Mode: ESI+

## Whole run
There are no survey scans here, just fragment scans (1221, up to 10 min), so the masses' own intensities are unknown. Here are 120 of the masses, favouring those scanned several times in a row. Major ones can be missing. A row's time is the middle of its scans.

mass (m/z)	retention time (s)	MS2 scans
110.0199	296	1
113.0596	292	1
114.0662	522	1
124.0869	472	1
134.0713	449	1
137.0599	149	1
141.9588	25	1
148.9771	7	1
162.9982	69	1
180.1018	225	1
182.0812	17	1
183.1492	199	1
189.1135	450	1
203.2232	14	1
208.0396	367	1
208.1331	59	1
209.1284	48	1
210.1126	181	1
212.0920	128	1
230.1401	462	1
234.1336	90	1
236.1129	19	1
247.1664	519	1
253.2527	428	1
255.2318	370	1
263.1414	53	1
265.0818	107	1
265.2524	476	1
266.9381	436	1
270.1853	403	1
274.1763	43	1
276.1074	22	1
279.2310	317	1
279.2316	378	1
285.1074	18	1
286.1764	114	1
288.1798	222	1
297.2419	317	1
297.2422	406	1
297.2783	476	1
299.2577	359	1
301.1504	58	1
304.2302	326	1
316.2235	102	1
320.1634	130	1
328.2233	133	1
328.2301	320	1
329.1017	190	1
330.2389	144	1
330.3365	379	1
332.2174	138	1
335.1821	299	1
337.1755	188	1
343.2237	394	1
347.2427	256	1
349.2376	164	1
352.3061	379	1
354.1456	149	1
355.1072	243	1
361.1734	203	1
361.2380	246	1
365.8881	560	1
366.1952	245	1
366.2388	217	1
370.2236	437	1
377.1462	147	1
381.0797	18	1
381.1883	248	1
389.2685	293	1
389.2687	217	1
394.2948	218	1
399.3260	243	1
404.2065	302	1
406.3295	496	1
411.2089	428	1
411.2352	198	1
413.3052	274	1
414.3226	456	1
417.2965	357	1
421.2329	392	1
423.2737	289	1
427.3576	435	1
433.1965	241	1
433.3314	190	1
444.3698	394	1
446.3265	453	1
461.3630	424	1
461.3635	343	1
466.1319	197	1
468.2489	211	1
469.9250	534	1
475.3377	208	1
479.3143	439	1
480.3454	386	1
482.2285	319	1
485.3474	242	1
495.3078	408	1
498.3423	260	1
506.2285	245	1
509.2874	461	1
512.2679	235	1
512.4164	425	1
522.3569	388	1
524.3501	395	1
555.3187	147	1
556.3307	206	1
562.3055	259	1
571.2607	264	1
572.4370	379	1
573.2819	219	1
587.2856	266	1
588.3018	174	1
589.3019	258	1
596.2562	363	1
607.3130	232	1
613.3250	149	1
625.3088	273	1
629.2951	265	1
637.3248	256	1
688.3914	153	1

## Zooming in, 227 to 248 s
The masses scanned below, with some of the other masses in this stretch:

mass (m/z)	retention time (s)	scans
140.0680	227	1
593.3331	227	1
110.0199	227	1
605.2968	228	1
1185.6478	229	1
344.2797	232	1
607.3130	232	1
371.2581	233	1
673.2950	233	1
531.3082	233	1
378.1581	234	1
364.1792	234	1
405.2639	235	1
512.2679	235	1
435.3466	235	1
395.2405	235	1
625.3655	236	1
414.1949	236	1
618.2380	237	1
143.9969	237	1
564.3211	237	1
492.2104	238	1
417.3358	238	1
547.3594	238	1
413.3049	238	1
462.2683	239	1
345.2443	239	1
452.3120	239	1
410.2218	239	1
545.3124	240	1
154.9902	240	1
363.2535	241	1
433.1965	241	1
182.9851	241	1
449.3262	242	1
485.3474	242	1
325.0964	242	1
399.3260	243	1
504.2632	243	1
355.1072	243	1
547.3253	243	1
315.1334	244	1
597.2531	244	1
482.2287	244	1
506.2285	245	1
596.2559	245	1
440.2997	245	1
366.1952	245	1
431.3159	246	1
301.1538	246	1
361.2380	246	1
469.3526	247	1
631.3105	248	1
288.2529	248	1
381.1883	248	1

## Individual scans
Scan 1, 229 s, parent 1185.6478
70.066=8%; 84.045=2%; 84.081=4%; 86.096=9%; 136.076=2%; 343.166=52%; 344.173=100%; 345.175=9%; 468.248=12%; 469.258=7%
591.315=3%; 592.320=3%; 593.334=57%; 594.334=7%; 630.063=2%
Small ions: 86.096 C5H12N+, 70.066 C4H8N+. Formula: undetermined. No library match.

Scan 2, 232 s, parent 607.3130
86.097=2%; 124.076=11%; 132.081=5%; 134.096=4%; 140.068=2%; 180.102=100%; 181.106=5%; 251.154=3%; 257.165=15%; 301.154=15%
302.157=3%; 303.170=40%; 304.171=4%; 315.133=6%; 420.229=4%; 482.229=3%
C33H43N4O7+; most likely C33H42N4O7 as [M+H]+. No structure assigned. Class: Tetrapyrroles and derivatives.
Peak assignments:
  124.076: C7H10NO+
  132.081: C9H10N+
  134.096: C9H12N+
  180.102: C10H14NO2+
  257.165: C16H21N2O+
  301.154: C17H21N2O3+
  303.170: C17H23N2O3+
  315.133: C17H19N2O4+

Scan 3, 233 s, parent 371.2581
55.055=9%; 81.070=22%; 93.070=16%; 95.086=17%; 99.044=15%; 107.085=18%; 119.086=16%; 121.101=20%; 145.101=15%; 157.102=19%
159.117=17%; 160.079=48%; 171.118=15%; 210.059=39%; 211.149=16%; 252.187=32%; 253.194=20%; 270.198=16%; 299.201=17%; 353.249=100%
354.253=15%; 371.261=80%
C24H35O3+; most likely C24H38O5 as [M+H-2H2O]+. No structure assigned. Class: Steroids and steroid derivatives.
Peak assignments:
  55.055: C4H7+
  81.070: C6H9+
  93.070: C7H9+
  95.086: C7H11+
  99.044: C5H7O2+
  107.085: C8H11+
  119.086: C9H11+
  121.101: C9H13+
  145.101: C11H13+
  157.102: C12H13+
  159.117: C12H15+
  171.118: C13H15+
  211.149: C16H19+
  252.187: C19H24+•
  253.194: C19H25+
  270.198: C19H26O+•
  299.201: C20H27O2+ (loss of C4H8O)
  353.249: C24H33O2+ (loss of H2O)
  371.261: C24H35O3+ precursor

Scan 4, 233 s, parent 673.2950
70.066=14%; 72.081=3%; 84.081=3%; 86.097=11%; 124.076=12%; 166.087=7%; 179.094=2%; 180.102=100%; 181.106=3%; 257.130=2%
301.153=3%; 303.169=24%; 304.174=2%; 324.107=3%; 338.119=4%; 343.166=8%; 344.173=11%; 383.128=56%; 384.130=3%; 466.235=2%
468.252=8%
Small ions: 124.076 C7H10NO+, 86.097 C5H12N+, 70.066 C4H8N+. Formula: undetermined. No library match.

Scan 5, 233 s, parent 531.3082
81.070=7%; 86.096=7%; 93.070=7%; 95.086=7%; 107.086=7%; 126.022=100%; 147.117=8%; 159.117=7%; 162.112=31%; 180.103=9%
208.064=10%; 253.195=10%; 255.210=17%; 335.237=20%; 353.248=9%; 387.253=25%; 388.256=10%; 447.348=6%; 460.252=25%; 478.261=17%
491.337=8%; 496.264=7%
C26H47N2O7S+; most likely C26H43NO7S as [M+NH4]+. No structure assigned. Class: Steroids and steroid derivatives. This scan alone may not settle the call.
Peak assignments:
  81.070: C6H9+
  86.096: C5H12N+
  93.070: C7H9+
  95.086: C7H11+
  107.086: C8H11+
  126.022: C2H8NO3S+
  147.117: C11H15+
  159.117: C12H15+
  162.112: C7H16NO3+
  180.103: C10H14NO2+
  208.064: C7H14NO4S+
  253.195: C19H25+
  255.210: C19H27+
  387.253: C24H35O4+
  460.252: C26H38NO4S+
  478.261: C26H40NO5S+ (loss of 2 H2O + NH3)
Ranked candidates for C26H43NO7S [M+NH4]+:
  CC(CCC(=O)NCCS(=O)(=O)O)C1CCC2C3C(=O)C(O)C4CC(O)CCC4(C)C3CCC12C (in silico), p=0.11
  7-oxo-taurodeoxycholate, CC(CCC(=O)NCCS(=O)(=O)O)C1CCC2C3C(=O)CC4CC(O)CCC4(C)C3CC(O)C12C, p=0.11
  other, p=0.78

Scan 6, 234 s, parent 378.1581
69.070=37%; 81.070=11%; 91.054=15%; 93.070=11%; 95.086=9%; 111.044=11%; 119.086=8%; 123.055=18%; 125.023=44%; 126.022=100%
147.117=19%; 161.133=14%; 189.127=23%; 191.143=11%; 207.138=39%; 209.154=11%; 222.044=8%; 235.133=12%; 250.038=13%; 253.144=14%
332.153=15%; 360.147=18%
Precursor loses H2O to 360.147, CH2O2 to 332.153. Candidate ion formulas, none certain: C16H28NO7S+, score 0.59; C19H25ClN3O3+, score 0.26; C18H25N3O4P+, score 0.14. The first would be C16H27NO7S as [M+H]+. Assuming C16H28NO7S+: fragments: 360.147 C16H26NO6S+, 332.153 C15H26NO5S+, 253.144 C14H21O4+, 250.038 C8H12NO6S+, 235.133 C14H19O3+, 222.044 C7H12NO5S+, 209.154 C13H21O2+, 207.138 C13H19O2+, 191.143 C13H19O+, 189.127 C13H17O+, 161.133 C12H17+, 147.117 C11H15+, 126.022 C2H8NO3S+, 125.023 C6H5O3+, 119.086 C9H11+, 111.044 C6H7O2+, 95.086 C7H11+, 93.070 C7H9+, 91.054 C7H7+, 81.070 C6H9+, 69.070 C5H9+. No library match.

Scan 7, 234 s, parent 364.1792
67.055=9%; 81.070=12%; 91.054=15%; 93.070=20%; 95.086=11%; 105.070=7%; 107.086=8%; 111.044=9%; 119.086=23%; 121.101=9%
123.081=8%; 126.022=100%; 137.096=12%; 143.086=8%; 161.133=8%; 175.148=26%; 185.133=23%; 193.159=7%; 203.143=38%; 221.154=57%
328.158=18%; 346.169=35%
Tentatively the lipid FA 14:2;O2 amide of taurine (C16H29NO6S, [M+H]+).
Peak assignments:
  67.055: C5H7+
  81.070: C6H9+
  91.054: C7H7+
  93.070: C7H9+
  95.086: C7H11+
  105.070: C8H9+
  107.086: C8H11+
  111.044: C6H7O2+
  119.086: C9H11+
  121.101: C9H13+
  123.081: C8H11O+
  126.022: C2H8NO3S+
  137.096: C9H13O+
  143.086: C11H11+
  161.133: C12H17+
  175.148: C13H19+
  185.133: C14H17+
  193.159: C13H21O+
  203.143: C14H19O+
  221.154: C14H21O2+
  328.158: C16H26NO4S+ (loss of 2 H2O)
  346.169: C16H28NO5S+ (loss of H2O)

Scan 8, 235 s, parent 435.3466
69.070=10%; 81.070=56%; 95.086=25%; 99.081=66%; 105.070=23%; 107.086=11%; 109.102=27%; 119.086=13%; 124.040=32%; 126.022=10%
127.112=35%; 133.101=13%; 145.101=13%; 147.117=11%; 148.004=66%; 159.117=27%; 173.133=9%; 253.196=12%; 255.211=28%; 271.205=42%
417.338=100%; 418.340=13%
C27H47O4+; most likely C27H46O4 as [M+H]+. No structure assigned. Class: Steroids and steroid derivatives.
Peak assignments:
  69.070: C5H9+
  81.070: C6H9+
  95.086: C7H11+
  99.081: C6H11O+
  105.070: C8H9+
  107.086: C8H11+
  109.102: C8H13+
  119.086: C9H11+
  127.112: C8H15O+
  133.101: C10H13+
  145.101: C11H13+
  147.117: C11H15+
  159.117: C12H15+
  173.133: C13H17+
  417.338: C27H45O3+ (loss of H2O)

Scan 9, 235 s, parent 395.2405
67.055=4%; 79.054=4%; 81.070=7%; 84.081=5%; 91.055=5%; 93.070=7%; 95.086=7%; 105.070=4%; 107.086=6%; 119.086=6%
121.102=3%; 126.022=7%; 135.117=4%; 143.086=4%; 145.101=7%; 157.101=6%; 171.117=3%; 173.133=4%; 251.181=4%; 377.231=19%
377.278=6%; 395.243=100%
Precursor loses H2O to 377.231. Small ions: 173.133 C13H17+, 171.117 C13H15+, 157.101 C12H13+, 145.101 C11H13+, 143.086 C11H11+, 135.117 C10H15+, 121.102 C9H13+, 119.086 C9H11+, 107.086 C8H11+, 105.070 C8H9+, 95.086 C7H11+, 93.070 C7H9+, 91.055 C7H7+, 84.081 C5H10N+, 81.070 C6H9+, 79.054 C6H7+, 67.055 C5H7+. Often a marker: 91.055 (benzyl or tropylium), 84.081 (lysine or pipecolate immonium); isomers are possible. Formula: undetermined. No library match.

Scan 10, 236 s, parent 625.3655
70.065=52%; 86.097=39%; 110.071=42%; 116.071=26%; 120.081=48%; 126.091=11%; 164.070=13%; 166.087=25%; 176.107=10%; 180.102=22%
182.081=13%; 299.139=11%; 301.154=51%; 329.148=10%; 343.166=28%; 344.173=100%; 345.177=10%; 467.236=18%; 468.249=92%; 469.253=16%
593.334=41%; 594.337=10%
Small ions: 126.091 C7H12NO+, 120.081 C8H10N+, 116.071 C5H10NO2+, 110.071 C5H8N3+, 86.097 C5H12N+, 70.065 C4H8N+. Often a marker: 120.081 (phenylalanine immonium), 110.071 (histidine immonium), 86.097 (leucine or isoleucine immonium); isomers are possible. Formula: undetermined. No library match.

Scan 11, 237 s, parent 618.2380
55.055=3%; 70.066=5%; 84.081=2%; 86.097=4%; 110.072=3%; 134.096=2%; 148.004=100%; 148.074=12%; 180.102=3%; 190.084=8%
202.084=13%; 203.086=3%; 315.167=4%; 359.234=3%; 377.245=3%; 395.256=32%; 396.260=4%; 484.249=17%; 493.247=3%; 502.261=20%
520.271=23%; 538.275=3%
[M+Na]+ of C26H45NO10S2; a weak lead is 3-Sulfocholyltaurine, CC(CCC(=O)NCCS(=O)(=O)O)C1CCC2C3C(O)CC4CC(OS(=O)(=O)O)CCC4(C)C3CC(O)C12C or something close to it. Class: Steroids and steroid derivatives.
Peak assignments:
  70.066: C4H8N+
  86.097: C5H12N+
  148.074: C7H11NNaO+
  190.084: C9H13NNaO2+
  202.084: C10H13NNaO2+
  520.271: C26H43NNaO6S+ (loss of H2O4S)
Ranked candidates for C26H45NO10S2 [M+Na]+:
  3-Sulfocholyltaurine, CC(CCC(=O)NCCS(=O)(=O)O)C1CCC2C3C(O)CC4CC(OS(=O)(=O)O)CCC4(C)C3CC(O)C12C, p=0.13
  CC(CCC(=O)NCCS(=O)(=O)O)C1CCC2C3C(OS(=O)(=O)O)CC4CC(O)CCC4(C)C3CC(O)C12C, p=0.09
  CC(CCC(=O)NCCS(=O)(=O)O)C1CCC2C3C(OS(=O)(=O)O)C(O)C4CC(O)CCC4(C)C3CCC12C, p=0.07
  other, p=0.71

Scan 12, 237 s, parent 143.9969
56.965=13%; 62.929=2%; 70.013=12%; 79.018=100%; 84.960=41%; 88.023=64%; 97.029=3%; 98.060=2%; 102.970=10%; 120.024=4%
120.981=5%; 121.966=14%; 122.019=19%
Likely inorganic or metal-containing ion. This scan alone may not settle the call.

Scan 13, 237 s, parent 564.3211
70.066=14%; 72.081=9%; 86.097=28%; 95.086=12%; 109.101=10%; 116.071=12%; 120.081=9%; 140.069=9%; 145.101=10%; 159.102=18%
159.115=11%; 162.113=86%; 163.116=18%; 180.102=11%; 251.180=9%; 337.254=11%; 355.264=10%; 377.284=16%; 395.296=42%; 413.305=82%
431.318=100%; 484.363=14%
Best ion formula, uncertain: C27H50NO9S+. Class: Steroids and steroid derivatives.
Peak assignments:
  95.086: C7H11+
  109.101: C8H13+
  145.101: C11H13+
  159.102: C8H15O3+
  162.113: C7H16NO3+
  180.102: C10H14NO2+
  251.180: C19H23+
  337.254: C24H33O+
  355.264: C24H35O2+
  431.318: C24H47O4S+
  484.363: C27H50NO6+ (loss of SO3)

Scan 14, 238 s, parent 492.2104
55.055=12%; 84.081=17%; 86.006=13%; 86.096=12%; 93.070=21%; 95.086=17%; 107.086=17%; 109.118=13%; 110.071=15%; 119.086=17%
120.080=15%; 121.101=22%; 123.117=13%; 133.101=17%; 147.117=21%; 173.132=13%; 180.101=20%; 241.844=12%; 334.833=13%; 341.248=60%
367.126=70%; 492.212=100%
Small ions: 147.117 C11H15+, 133.101 C10H13+, 123.117 C9H15+, 121.101 C9H13+, 120.080 C8H10N+, 119.086 C9H11+, 110.071 C5H8N3+, 107.086 C8H11+, 95.086 C7H11+, 93.070 C7H9+, 86.096 C5H12N+, 84.081 C5H10N+, 55.055 C4H7+. Often a marker: 120.080 (phenylalanine immonium), 110.071 (histidine immonium), 86.096 (leucine or isoleucine immonium); isomers are possible. Candidate ion formulas, none certain: C25H31N3NaO6+, score 0.11. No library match.

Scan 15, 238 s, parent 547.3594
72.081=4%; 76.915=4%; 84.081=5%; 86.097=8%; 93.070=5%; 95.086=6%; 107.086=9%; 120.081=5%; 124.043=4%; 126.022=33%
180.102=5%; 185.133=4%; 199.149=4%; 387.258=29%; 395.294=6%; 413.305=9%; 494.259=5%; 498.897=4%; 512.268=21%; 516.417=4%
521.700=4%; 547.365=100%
Small ions: 120.081 C8H10N+, 107.086 C8H11+, 95.086 C7H11+, 93.070 C7H9+, 86.097 C5H12N+, 84.081 C5H10N+, 72.081 C4H10N+. Often a marker: 86.097 (leucine or isoleucine immonium); isomers are possible. Formula: undetermined. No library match.

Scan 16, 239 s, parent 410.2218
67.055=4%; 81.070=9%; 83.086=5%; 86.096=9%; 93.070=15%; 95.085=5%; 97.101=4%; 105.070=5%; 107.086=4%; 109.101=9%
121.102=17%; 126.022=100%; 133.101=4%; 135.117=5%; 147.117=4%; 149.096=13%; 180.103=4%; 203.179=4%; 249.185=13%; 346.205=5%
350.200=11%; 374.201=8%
C18H36NO7S+; most likely C18H35NO7S as [M+H]+. No structure assigned.
Peak assignments:
  67.055: C5H7+
  81.070: C6H9+
  83.086: C6H11+
  86.096: C5H12N+
  93.070: C7H9+
  95.085: C7H11+
  97.101: C7H13+
  105.070: C8H9+
  107.086: C8H11+
  109.101: C8H13+
  121.102: C9H13+
  126.022: C2H8NO3S+
  133.101: C10H13+
  135.117: C10H15+
  147.117: C11H15+
  149.096: C10H13O+
  180.103: C10H14NO2+
  203.179: C15H23+
  249.185: C16H25O2+
  346.205: C17H32NO4S+ (loss of CH2O2 + H2O)
  350.200: C16H32NO5S+ (loss of C2H4O2)
  374.201: C18H32NO5S+ (loss of 2 H2O)

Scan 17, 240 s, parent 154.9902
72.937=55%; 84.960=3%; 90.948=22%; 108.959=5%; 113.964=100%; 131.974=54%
Likely inorganic or metal-containing ion.

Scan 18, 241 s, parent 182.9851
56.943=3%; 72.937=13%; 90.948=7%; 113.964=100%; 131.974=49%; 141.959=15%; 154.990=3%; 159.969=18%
Likely inorganic or metal-containing ion.

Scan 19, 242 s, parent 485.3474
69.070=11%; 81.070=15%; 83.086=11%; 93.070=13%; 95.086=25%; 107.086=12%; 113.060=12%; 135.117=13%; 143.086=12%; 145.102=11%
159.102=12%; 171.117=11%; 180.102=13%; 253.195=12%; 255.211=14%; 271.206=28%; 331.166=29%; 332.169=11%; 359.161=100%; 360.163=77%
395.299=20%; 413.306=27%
Small ions: 171.117 C13H15+, 159.102 C8H15O3+, 145.102 C11H13+, 143.086 C11H11+, 135.117 C10H15+, 113.060 C6H9O2+, 107.086 C8H11+, 95.086 C7H11+, 93.070 C7H9+, 83.086 C6H11+, 81.070 C6H9+, 69.070 C5H9+. Formula: undetermined. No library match.

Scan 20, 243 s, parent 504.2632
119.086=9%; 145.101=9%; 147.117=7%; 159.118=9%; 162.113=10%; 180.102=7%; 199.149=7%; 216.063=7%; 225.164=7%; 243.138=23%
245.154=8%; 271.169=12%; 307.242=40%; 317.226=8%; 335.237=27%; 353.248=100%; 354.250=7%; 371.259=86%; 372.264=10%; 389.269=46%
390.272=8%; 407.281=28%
C24H42NO8S+; most likely C24H38O8S as [M+NH4]+. No structure assigned.

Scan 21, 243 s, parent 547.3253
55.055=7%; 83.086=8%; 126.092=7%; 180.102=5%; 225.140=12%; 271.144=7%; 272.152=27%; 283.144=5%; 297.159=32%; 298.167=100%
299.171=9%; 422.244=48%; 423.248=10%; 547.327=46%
Small ions: 126.092 C7H12NO+, 83.086 C6H11+, 55.055 C4H7+. Formula: undetermined. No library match.

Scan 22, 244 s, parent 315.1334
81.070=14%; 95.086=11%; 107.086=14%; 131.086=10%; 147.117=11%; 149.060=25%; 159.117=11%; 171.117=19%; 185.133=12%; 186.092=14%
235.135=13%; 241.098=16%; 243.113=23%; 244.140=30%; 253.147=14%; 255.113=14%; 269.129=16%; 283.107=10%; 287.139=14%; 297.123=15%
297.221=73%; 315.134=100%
Best ion formula, uncertain: C17H19N2O4+. This scan alone may not settle the call.
Peak assignments:
  81.070: C6H9+
  95.086: C7H11+
  107.086: C8H11+
  131.086: C10H11+
  147.117: C11H15+
  149.060: C9H9O2+
  159.117: C12H15+
  171.117: C13H15+
  185.133: C14H17+
  186.092: C12H12NO+
  241.098: C14H13N2O2+ (loss of C3H6O2)
  243.113: C14H15N2O2+ (loss of C3H4O2)
  255.113: C15H15N2O2+ (loss of C2H4O2)
  269.129: C16H17N2O2+ (loss of CH2O2)
  283.107: C16H15N2O3+ (loss of CH4O)
  287.139: C16H19N2O3+ (loss of CO)
  297.123: C17H17N2O3+ (loss of H2O)
  315.134: C17H19N2O4+ precursor

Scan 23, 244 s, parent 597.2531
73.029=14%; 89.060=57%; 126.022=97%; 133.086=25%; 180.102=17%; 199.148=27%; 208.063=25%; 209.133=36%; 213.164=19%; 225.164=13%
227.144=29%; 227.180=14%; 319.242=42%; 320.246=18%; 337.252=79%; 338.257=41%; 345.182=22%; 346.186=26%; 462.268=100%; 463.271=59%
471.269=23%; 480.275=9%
Small ions: 133.086 C6H13O3+, 89.060 C4H9O2+, 73.029 C3H5O2+. Often a marker: 133.086 (polyethylene glycol unit), 89.060 (polyethylene glycol unit); isomers are possible. Formula: undetermined. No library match.

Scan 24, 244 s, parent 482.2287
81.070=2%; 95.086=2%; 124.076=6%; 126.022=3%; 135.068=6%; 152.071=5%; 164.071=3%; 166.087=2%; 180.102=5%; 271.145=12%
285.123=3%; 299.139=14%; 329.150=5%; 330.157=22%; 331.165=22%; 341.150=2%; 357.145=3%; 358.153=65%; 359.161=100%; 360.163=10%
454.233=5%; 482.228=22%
C26H32N3O6+; most likely C26H31N3O6 as [M+H]+. No structure assigned. Class: Tetrapyrroles and derivatives.
Peak assignments:
  124.076: C7H10NO+
  152.071: C8H10NO2+
  180.102: C10H14NO2+
  271.145: C16H19N2O2+
  299.139: C17H19N2O3+
  329.150: C18H21N2O4+
  330.157: C18H22N2O4+•
  331.165: C18H23N2O4+
  358.153: C19H22N2O5+•
  359.161: C19H23N2O5+
  454.233: C25H32N3O5+ (loss of CO)
  482.228: C26H32N3O6+ precursor

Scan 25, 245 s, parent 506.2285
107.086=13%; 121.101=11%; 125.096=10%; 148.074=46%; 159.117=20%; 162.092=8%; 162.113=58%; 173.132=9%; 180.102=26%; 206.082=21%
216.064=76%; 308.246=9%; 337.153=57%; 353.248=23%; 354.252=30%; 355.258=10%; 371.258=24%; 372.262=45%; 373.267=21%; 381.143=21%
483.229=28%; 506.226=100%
Best ion formula, uncertain: C26H33N3NaO6+. This scan alone may not settle the call.
Peak assignments:
  107.086: C8H11+
  121.101: C9H13+
  125.096: C8H13O+
  148.074: C7H11NNaO+
  159.117: C12H15+
  162.092: C10H12NO+
  162.113: C7H16NO3+
  173.132: C13H17+
  180.102: C10H14NO2+
  206.082: C11H12NO3+
  216.064: C10H11NNaO3+
  337.153: C18H22N2NaO3+
  353.248: C24H33O2+
  381.143: C19H22N2NaO5+
  506.226: C26H33N3NaO6+ precursor

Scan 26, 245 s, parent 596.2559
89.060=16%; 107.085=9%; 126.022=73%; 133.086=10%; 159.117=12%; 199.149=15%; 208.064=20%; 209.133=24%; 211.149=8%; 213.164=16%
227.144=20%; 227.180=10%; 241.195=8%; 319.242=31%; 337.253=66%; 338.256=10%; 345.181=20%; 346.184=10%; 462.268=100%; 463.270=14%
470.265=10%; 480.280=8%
Ion formula C26H46NO10S2+; adduct and structure open. Class: Steroids and steroid derivatives.
Peak assignments:
  89.060: C4H9O2+
  107.085: C8H11+
  126.022: C2H8NO3S+
  133.086: C6H13O3+
  159.117: C12H15+
  199.149: C15H19+
  208.064: C7H14NO4S+
  209.133: C16H17+
  211.149: C16H19+
  213.164: C16H21+
  227.144: C16H19O+
  227.180: C17H23+
  241.195: C18H25+
  319.242: C24H31+
  337.253: C24H33O+

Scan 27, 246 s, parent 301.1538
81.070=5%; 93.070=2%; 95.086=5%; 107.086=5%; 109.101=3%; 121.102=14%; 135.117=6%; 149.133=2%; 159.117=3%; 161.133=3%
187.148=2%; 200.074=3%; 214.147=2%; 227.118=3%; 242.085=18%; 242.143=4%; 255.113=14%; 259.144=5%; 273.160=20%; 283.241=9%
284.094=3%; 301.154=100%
Precursor loses CO to 273.160, C2H2O to 259.144, C2H6O to 255.113. Small ions: 161.133 C12H17+, 159.117 C12H15+, 149.133 C11H17+, 135.117 C10H15+, 121.102 C9H13+, 109.101 C8H13+, 107.086 C8H11+, 95.086 C7H11+, 93.070 C7H9+, 81.070 C6H9+. Formula: undetermined. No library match.

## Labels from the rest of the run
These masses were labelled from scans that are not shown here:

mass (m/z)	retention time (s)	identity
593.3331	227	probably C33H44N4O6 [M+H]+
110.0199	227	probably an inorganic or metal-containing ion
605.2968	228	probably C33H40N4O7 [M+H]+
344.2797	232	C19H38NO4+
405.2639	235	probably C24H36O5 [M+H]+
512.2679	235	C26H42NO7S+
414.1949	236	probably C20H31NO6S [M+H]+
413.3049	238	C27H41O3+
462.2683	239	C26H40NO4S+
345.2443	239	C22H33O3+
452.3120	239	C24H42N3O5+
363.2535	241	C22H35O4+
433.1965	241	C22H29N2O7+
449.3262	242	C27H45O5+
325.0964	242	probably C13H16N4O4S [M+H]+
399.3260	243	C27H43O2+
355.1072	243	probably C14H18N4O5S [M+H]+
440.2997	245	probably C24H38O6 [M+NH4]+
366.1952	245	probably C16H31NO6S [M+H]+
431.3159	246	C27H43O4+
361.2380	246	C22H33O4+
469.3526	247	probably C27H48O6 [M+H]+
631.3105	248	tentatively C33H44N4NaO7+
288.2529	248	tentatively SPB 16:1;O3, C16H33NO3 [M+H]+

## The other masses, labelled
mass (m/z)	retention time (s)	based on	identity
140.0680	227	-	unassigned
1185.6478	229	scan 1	unassigned
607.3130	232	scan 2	probably C33H42N4O7 [M+H]+
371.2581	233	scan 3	probably C24H38O5 [M+H-2H2O]+
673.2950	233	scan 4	unassigned
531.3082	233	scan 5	probably C26H43NO7S [M+NH4]+
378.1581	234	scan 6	unassigned
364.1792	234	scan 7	tentatively FA 14:2;O2 amide of taurine, C16H29NO6S [M+H]+
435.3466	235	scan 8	probably C27H46O4 [M+H]+
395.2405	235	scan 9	unassigned
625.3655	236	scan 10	unassigned
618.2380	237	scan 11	tentatively 3-Sulfocholyltaurine or an isomer, C26H45NO10S2 [M+Na]+
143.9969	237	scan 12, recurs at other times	probably an inorganic or metal-containing ion (perhaps background, or a peak's tail)
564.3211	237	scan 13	tentatively C27H50NO9S+
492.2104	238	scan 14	unassigned
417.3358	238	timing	probably [M+H-H2O]+ of the molecule that gives 435.3466 (C27H46O4)
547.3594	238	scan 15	unassigned
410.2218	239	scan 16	probably C18H35NO7S [M+H]+
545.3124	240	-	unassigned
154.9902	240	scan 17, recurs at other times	probably an inorganic or metal-containing ion (perhaps background, or a peak's tail)
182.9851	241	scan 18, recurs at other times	probably an inorganic or metal-containing ion (perhaps background, or a peak's tail)
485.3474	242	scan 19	unassigned
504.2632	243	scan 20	probably C24H38O8S [M+NH4]+
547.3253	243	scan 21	unassigned
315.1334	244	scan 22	tentatively C17H19N2O4+
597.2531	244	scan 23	unassigned
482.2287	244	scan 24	probably C26H31N3O6 [M+H]+
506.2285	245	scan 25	tentatively C26H33N3NaO6+
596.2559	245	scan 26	C26H46NO10S2+
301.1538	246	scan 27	unassigned
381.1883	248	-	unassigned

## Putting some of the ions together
- At 235 s, 2 masses probably come from one molecule, C27H46O4: 435.3466 [M+H]+ and 417.3358 [M+H-H2O]+.